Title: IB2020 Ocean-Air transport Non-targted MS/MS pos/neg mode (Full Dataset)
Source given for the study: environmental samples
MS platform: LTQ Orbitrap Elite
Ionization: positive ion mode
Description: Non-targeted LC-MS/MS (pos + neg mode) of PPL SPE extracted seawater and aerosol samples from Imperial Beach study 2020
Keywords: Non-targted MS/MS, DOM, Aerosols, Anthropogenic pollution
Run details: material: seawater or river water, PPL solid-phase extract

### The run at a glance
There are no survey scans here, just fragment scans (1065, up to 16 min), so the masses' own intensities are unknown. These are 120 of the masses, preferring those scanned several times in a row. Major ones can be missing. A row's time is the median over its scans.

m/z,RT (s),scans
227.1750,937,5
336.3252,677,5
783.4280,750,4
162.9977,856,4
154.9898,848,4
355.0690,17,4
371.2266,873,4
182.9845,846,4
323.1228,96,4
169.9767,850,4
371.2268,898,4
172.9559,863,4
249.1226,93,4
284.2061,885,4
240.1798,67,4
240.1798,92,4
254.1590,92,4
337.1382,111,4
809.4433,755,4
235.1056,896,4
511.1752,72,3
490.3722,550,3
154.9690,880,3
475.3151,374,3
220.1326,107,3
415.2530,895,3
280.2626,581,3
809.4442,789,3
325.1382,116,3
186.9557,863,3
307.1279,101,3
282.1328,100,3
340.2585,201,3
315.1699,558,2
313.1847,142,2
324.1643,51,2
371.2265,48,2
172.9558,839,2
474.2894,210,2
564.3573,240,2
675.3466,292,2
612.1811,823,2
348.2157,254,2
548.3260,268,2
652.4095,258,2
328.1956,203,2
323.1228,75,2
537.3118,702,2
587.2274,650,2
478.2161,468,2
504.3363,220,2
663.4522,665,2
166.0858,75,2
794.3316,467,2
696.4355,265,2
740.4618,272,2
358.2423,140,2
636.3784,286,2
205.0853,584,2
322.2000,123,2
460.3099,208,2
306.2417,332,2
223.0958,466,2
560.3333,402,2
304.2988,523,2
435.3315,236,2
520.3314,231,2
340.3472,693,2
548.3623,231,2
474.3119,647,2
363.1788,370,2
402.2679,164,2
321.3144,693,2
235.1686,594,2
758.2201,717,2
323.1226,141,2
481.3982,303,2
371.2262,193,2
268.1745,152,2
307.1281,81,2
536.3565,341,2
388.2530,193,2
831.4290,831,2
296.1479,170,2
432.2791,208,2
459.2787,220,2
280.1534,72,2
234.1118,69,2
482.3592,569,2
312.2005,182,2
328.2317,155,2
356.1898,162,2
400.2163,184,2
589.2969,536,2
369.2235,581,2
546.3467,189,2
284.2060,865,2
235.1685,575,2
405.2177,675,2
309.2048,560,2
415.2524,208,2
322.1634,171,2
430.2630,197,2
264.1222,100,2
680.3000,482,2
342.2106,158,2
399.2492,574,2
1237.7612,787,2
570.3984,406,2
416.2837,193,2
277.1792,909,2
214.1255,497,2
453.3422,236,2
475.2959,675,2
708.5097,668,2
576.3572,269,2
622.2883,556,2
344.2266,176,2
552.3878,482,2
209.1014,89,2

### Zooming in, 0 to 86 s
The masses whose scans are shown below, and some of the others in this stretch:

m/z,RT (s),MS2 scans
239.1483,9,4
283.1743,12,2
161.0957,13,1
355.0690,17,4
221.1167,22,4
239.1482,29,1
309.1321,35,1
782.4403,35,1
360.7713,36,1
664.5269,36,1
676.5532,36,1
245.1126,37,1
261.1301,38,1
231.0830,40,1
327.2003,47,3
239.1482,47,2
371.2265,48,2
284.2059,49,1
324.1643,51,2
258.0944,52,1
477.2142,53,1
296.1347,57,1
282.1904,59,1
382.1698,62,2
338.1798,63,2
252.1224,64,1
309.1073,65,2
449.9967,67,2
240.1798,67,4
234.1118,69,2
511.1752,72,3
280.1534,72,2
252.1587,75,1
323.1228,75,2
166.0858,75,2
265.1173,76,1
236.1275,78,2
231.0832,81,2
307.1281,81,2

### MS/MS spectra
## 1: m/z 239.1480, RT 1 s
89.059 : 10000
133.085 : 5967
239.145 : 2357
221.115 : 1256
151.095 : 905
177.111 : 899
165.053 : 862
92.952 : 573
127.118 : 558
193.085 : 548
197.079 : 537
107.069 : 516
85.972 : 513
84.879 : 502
Tentatively pentaethylene glycol, OCCOCCOCCOCCOCCO (C10H22O6, [M+H]+). Likely class: Organooxygen compounds.
Peaks:
- 89.059 C4H9O2+
- 107.069 C4H11O3+
- 133.085 C6H13O3+
- 151.095 C6H15O4+ (C4H8O2 lost)
- 177.111 C8H17O4+ (C2H6O2 lost)
- 239.145 C10H23O6+ (precursor)
Chance of each structure for C10H22O6 [M+H]+:
- 0.59 pentaethylene glycol, OCCOCCOCCOCCOCCO
- 0.41 other

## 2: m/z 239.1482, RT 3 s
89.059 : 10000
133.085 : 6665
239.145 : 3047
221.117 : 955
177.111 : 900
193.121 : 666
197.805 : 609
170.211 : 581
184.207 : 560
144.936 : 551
Tentatively pentaethylene glycol, OCCOCCOCCOCCOCCO (C10H22O6, [M+H]+). Likely class: Organooxygen compounds.
Peaks:
- 89.059 C4H9O2+
- 133.085 C6H13O3+
- 177.111 C8H17O4+ (C2H6O2 lost)
- 239.145 C10H23O6+ (precursor)
Chance of each structure for C10H22O6 [M+H]+:
- 0.60 pentaethylene glycol, OCCOCCOCCOCCOCCO
- 0.40 other

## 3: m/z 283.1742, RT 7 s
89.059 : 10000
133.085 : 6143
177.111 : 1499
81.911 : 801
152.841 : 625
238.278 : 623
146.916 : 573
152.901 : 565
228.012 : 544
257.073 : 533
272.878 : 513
Likely Hexaethylene glycol, OCCOCCOCCOCCOCCOCCO or a close isomer (C12H26O7, [M+H]+). Likely class: Organooxygen compounds.
Peaks:
- 89.059 C4H9O2+
- 133.085 C6H13O3+
- 177.111 C8H17O4+
Chance of each structure for C12H26O7 [M+H]+:
- 0.43 Hexaethylene glycol, OCCOCCOCCOCCOCCOCCO
- 0.57 other

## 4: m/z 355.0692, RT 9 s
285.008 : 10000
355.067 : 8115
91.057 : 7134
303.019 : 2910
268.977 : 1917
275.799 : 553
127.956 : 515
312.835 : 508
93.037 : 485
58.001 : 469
Likely siloxane background ion.

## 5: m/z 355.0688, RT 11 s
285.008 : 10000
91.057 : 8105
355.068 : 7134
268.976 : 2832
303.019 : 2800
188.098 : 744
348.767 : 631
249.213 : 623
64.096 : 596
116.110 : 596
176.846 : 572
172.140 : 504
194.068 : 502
Likely siloxane background ion. This scan alone may not settle the call.

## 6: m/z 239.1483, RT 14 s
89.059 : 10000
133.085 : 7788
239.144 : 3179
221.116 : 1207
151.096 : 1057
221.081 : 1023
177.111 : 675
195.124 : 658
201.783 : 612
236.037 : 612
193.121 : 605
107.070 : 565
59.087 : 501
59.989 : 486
[M+H]+ of C10H22O6, probably pentaethylene glycol, OCCOCCOCCOCCOCCO. Likely class: Organooxygen compounds. This scan alone may not settle the call.
Peaks:
- 89.059 C4H9O2+ (*CCOCCO)
- 107.070 C4H11O3+ (*OCCOCCO)
- 133.085 C6H13O3+ (*CCOCCOCCO)
- 151.096 C6H15O4+ (*OCCOCCOCCO)
- 177.111 C8H17O4+ (*CCOCCOCCOCCO)
- 239.144 C10H23O6+ (precursor)
Chance of each structure for C10H22O6 [M+H]+:
- 0.83 pentaethylene glycol, OCCOCCOCCOCCOCCO
- 0.17 other

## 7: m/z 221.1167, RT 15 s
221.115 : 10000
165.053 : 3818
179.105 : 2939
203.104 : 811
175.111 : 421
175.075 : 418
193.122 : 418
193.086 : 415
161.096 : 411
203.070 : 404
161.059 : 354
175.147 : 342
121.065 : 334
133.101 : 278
Likely formula C13H16O3 ([M+H]+, ion C13H17O3+).
Peaks:
- 121.065 C8H9O+
- 133.101 C10H13+ (C3H4O3 lost)
- 161.059 C10H9O2+ (C3H8O lost)
- 161.096 C11H13O+ (C2H4O2 lost)
- 165.053 C9H9O3+ (C4H8 lost)
- 175.075 C11H11O2+ (C2H6O lost)
- 175.111 C12H15O+ (CH2O2 lost)
- 179.105 C11H15O2+ (C2H2O lost)
- 193.122 C12H17O2+ (CO lost)
- 203.104 C13H15O2+ (H2O lost)
- 221.115 C13H17O3+ (precursor)

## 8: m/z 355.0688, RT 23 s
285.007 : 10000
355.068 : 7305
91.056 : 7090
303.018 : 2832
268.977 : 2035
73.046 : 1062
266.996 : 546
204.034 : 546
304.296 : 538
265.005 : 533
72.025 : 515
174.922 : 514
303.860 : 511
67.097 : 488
Likely siloxane background ion.

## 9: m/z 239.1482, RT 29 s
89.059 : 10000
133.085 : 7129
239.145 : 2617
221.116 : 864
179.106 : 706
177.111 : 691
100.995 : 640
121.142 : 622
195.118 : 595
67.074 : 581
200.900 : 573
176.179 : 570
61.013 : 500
[M+H]+ of C10H22O6, probably pentaethylene glycol, OCCOCCOCCOCCOCCO. Likely class: Organooxygen compounds. This scan alone may not settle the call.
Peaks:
- 89.059 C4H9O2+ (*CCOCCO)
- 133.085 C6H13O3+ (*CCOCCOCCO)
- 177.111 C8H17O4+ (*CCOCCOCCOCCO)
- 239.145 C10H23O6+ (precursor)
Chance of each structure for C10H22O6 [M+H]+:
- 0.83 pentaethylene glycol, OCCOCCOCCOCCOCCO
- 0.17 other

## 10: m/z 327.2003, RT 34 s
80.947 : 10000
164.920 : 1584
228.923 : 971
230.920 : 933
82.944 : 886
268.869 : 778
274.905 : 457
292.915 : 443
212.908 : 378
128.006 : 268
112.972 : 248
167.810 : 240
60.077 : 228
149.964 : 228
Ion formula C14H31O8+; adduct and structure open. This scan alone may not settle the call. Some main peaks are unassigned, so the spectrum may be mixed.

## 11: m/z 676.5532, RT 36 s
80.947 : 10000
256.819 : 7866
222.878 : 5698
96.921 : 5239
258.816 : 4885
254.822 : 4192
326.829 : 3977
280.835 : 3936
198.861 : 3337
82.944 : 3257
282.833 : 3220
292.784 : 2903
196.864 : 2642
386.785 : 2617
Likely inorganic or metal-containing ion.

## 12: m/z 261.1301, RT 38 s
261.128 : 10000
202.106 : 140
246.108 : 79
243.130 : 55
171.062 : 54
Ion formula C10H22NaO6+; adduct and structure open. Another ion of the same compound would help confirm this.

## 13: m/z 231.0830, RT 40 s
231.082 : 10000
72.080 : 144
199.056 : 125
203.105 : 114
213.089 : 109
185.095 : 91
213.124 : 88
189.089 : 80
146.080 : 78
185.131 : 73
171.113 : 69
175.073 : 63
Ion formula probably C8H16NaO6+. This spectrum alone may not be enough to confirm it.

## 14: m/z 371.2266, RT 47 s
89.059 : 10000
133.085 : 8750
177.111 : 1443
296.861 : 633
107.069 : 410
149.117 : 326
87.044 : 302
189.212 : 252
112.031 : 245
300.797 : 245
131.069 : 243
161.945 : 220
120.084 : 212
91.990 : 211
Tentatively Octaethylene glycol, OCCOCCOCCOCCOCCOCCOCCOCCO (C16H34O9, [M+H]+). Likely class: Organooxygen compounds.
Peaks:
- 89.059 C4H9O2+
- 107.069 C4H11O3+
- 133.085 C6H13O3+
- 177.111 C8H17O4+
Chance of each structure for C16H34O9 [M+H]+:
- 0.56 Octaethylene glycol, OCCOCCOCCOCCOCCOCCOCCOCCO
- 0.44 other

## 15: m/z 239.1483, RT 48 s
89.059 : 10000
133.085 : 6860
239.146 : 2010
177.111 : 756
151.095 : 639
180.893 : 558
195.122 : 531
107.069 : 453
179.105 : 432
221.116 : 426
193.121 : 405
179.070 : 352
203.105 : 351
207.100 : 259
Tentatively pentaethylene glycol, OCCOCCOCCOCCOCCO (C10H22O6, [M+H]+). Likely class: Organooxygen compounds.
Peaks:
- 89.059 C4H9O2+
- 107.069 C4H11O3+
- 133.085 C6H13O3+
- 151.095 C6H15O4+ (C4H8O2 lost)
- 177.111 C8H17O4+ (C2H6O2 lost)
- 195.122 C8H19O5+ (C2H4O lost)
- 239.146 C10H23O6+ (precursor)
Chance of each structure for C10H22O6 [M+H]+:
- 0.60 pentaethylene glycol, OCCOCCOCCOCCOCCO
- 0.40 other

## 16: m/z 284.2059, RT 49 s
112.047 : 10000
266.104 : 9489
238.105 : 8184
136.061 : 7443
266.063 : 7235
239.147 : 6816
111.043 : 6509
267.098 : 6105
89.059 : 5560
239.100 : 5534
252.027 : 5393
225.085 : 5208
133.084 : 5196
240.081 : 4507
Ion formula C12H30NO6+; adduct and structure open. This scan alone may not settle the call.

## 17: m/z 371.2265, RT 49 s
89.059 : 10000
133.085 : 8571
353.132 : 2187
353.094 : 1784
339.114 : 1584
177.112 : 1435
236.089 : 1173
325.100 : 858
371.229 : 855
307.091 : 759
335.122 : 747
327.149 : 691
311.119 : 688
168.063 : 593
Tentatively Octaethylene glycol, OCCOCCOCCOCCOCCOCCOCCOCCO (C16H34O9, [M+H]+).
Peaks:
- 89.059 C4H9O2+
- 133.085 C6H13O3+
- 177.112 C8H17O4+
- 371.229 C16H35O9+ (precursor)
Chance of each structure for C16H34O9 [M+H]+:
- 0.57 Octaethylene glycol, OCCOCCOCCOCCOCCOCCOCCOCCO
- 0.43 other

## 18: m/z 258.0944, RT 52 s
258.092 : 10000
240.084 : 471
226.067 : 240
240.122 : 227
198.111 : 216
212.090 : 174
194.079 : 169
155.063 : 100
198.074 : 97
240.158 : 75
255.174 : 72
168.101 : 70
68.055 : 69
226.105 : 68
Ion formula probably C9H17NNaO6+.

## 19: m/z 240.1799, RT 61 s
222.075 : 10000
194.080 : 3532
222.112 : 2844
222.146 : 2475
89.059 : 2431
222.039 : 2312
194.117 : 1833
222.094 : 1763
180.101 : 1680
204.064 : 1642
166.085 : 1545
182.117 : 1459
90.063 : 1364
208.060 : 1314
Ion formula C10H26NO5+; adduct and structure open. This scan alone may not settle the call.

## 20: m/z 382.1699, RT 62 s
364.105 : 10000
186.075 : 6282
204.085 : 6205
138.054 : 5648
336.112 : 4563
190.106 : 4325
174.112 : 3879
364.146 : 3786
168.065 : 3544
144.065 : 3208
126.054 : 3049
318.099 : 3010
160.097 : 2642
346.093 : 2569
Likely formula C15H27NO10 ([M+H]+, ion C15H28NO10+).
Peaks:
- 126.054 C6H8NO2+
- 138.054 C7H8NO2+
- 144.065 C6H10NO3+
- 160.097 C7H14NO3+
- 168.065 C8H10NO3+
- 174.112 C8H16NO3+
- 186.075 C8H12NO4+
- 190.106 C8H16NO4+
- 204.085 C8H14NO5+
Chance of each structure for C15H27NO10 [M+H]+:
- 0.10 alpha-Fucp-(1->3)-GlcpNAcOMe, COC1OC(CO)C(O)C(OC2OC(C)C(O)C(O)C2O)C1NC(C)=O
- 0.04 COC1OC(CO)C(OC2OC(C)C(O)C(O)C2O)C(O)C1NC(C)=O
- 0.86 other

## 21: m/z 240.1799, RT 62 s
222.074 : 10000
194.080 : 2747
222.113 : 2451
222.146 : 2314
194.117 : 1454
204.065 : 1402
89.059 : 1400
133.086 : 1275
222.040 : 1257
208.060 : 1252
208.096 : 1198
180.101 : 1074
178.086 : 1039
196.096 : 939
Ion formula C10H26NO5+; adduct and structure open. This scan alone may not settle the call.

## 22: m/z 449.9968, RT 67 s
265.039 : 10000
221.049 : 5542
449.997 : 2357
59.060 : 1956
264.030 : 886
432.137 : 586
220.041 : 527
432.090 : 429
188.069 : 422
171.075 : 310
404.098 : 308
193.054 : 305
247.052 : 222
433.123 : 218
Small ions: 59.060 C2H7N2+. Formula candidates: C18H13ClN3O5S2+, score 0.49. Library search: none.

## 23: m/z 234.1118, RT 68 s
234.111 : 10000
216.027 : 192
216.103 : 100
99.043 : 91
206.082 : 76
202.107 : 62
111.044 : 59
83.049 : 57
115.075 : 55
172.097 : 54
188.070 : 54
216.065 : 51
Ion formula C13H16NO3+; adduct and structure open. This scan alone may not settle the call.

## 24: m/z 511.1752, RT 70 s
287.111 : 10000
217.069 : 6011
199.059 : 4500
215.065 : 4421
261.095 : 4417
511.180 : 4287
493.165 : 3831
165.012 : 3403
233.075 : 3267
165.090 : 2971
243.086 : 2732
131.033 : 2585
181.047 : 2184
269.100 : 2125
Small ions: 165.090 C10H13O2+, 131.033 C5H7O4+. No confident formula. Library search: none.

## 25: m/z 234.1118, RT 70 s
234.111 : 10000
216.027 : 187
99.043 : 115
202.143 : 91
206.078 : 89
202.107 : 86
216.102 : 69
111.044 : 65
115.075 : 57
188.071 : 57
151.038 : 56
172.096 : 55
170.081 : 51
Ion formula C13H16NO3+; adduct and structure open. This scan alone may not settle the call.

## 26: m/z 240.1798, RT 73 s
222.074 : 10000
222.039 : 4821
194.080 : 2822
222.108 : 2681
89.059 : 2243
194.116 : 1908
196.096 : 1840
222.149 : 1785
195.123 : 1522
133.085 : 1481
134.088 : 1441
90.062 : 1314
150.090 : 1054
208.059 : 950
Ion formula C10H26NO5+; adduct and structure open. This scan alone may not settle the call.

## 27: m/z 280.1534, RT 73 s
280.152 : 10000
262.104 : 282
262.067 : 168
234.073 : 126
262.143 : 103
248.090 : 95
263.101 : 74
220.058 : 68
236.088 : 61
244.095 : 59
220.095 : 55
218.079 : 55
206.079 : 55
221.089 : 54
Ion formula C15H22NO4+; adduct and structure open. Another ion of the same compound would help confirm this.

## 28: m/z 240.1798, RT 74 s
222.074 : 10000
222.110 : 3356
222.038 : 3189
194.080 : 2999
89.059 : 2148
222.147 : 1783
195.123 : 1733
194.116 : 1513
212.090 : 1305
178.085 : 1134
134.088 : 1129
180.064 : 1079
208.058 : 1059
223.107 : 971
Ion formula C10H26NO5+; adduct and structure open. This scan alone may not settle the call.

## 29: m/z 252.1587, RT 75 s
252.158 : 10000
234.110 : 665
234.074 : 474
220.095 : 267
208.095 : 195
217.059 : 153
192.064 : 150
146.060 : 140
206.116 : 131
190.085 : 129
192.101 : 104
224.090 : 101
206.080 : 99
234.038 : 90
Ion formula C14H22NO3+; adduct and structure open. Another ion of the same compound would help confirm this.

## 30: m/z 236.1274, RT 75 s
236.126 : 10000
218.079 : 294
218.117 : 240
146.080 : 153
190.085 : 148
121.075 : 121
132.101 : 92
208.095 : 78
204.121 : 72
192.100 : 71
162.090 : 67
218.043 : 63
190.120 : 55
Ion formula probably C13H18NO3+.
Peaks:
- 132.101 C6H14NO2+
- 146.080 C6H12NO3+ (C7H6 lost)
- 162.090 C10H12NO+ (C3H6O2 lost)
- 190.085 C11H12NO2+ (C2H6O lost)
- 192.100 C11H14NO2+ (C2H4O lost)
- 208.095 C11H14NO3+ (C2H4 lost)
- 218.117 C13H16NO2+ (H2O lost)
- 236.126 C13H18NO3+ (precursor)

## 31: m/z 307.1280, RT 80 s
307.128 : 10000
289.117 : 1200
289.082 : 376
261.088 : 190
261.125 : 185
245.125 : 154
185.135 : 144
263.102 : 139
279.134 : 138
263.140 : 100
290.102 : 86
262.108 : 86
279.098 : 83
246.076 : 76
Ion formula probably C15H19N2O5+. This scan alone may not settle the call.

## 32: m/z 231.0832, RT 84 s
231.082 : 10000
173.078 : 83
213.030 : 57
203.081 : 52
Likely formula C8H16O6 ([M+Na]+, ion C8H16NaO6+).

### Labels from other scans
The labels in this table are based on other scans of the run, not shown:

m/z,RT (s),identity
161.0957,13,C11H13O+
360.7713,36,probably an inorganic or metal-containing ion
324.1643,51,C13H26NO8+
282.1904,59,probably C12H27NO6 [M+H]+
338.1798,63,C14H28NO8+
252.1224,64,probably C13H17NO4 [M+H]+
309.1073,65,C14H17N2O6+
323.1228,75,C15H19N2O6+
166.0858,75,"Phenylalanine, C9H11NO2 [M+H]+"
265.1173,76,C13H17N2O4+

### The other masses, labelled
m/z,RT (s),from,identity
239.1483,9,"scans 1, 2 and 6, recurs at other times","likely pentaethylene glycol, C10H22O6 [M+H]+, usually a lab contaminant (perhaps background, or a peak's tail)"
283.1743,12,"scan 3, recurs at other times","likely Hexaethylene glycol or an isomer, C12H26O7 [M+H]+, usually a lab contaminant (perhaps background, or a peak's tail)"
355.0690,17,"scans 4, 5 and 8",probably a siloxane background ion
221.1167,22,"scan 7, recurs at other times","probably C13H16O3 [M+H]+ (perhaps background, or a peak's tail)"
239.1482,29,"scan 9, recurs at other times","likely pentaethylene glycol, C10H22O6 [M+H]+, usually a lab contaminant (perhaps background, or a peak's tail)"
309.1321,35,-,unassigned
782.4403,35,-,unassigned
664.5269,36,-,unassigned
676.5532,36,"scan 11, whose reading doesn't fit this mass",unassigned
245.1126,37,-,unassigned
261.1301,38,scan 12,probably C10H22NaO6+
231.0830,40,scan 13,tentatively C8H16NaO6+
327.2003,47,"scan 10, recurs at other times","probably C14H31O8+ (the spectrum may be mixed) (perhaps background, or a peak's tail)"
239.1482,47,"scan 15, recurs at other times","tentatively pentaethylene glycol, C10H22O6 [M+H]+, usually a lab contaminant (perhaps background, or a peak's tail)"
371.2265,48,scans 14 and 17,"tentatively Octaethylene glycol, C16H34O9 [M+H]+, usually a lab contaminant"
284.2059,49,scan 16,probably C12H30NO6+
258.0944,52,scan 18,tentatively C9H17NNaO6+
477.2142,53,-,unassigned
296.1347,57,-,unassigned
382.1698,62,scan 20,probably C15H27NO10 [M+H]+
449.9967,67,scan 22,unassigned
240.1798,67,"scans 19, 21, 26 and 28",probably C10H26NO5+
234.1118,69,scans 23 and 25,probably C13H16NO3+
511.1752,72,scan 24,unassigned
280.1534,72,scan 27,probably C15H22NO4+
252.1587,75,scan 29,probably C14H22NO3+
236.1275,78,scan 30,tentatively C13H18NO3+
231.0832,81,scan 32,probably C8H16O6 [M+Na]+
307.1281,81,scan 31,tentatively C15H19N2O5+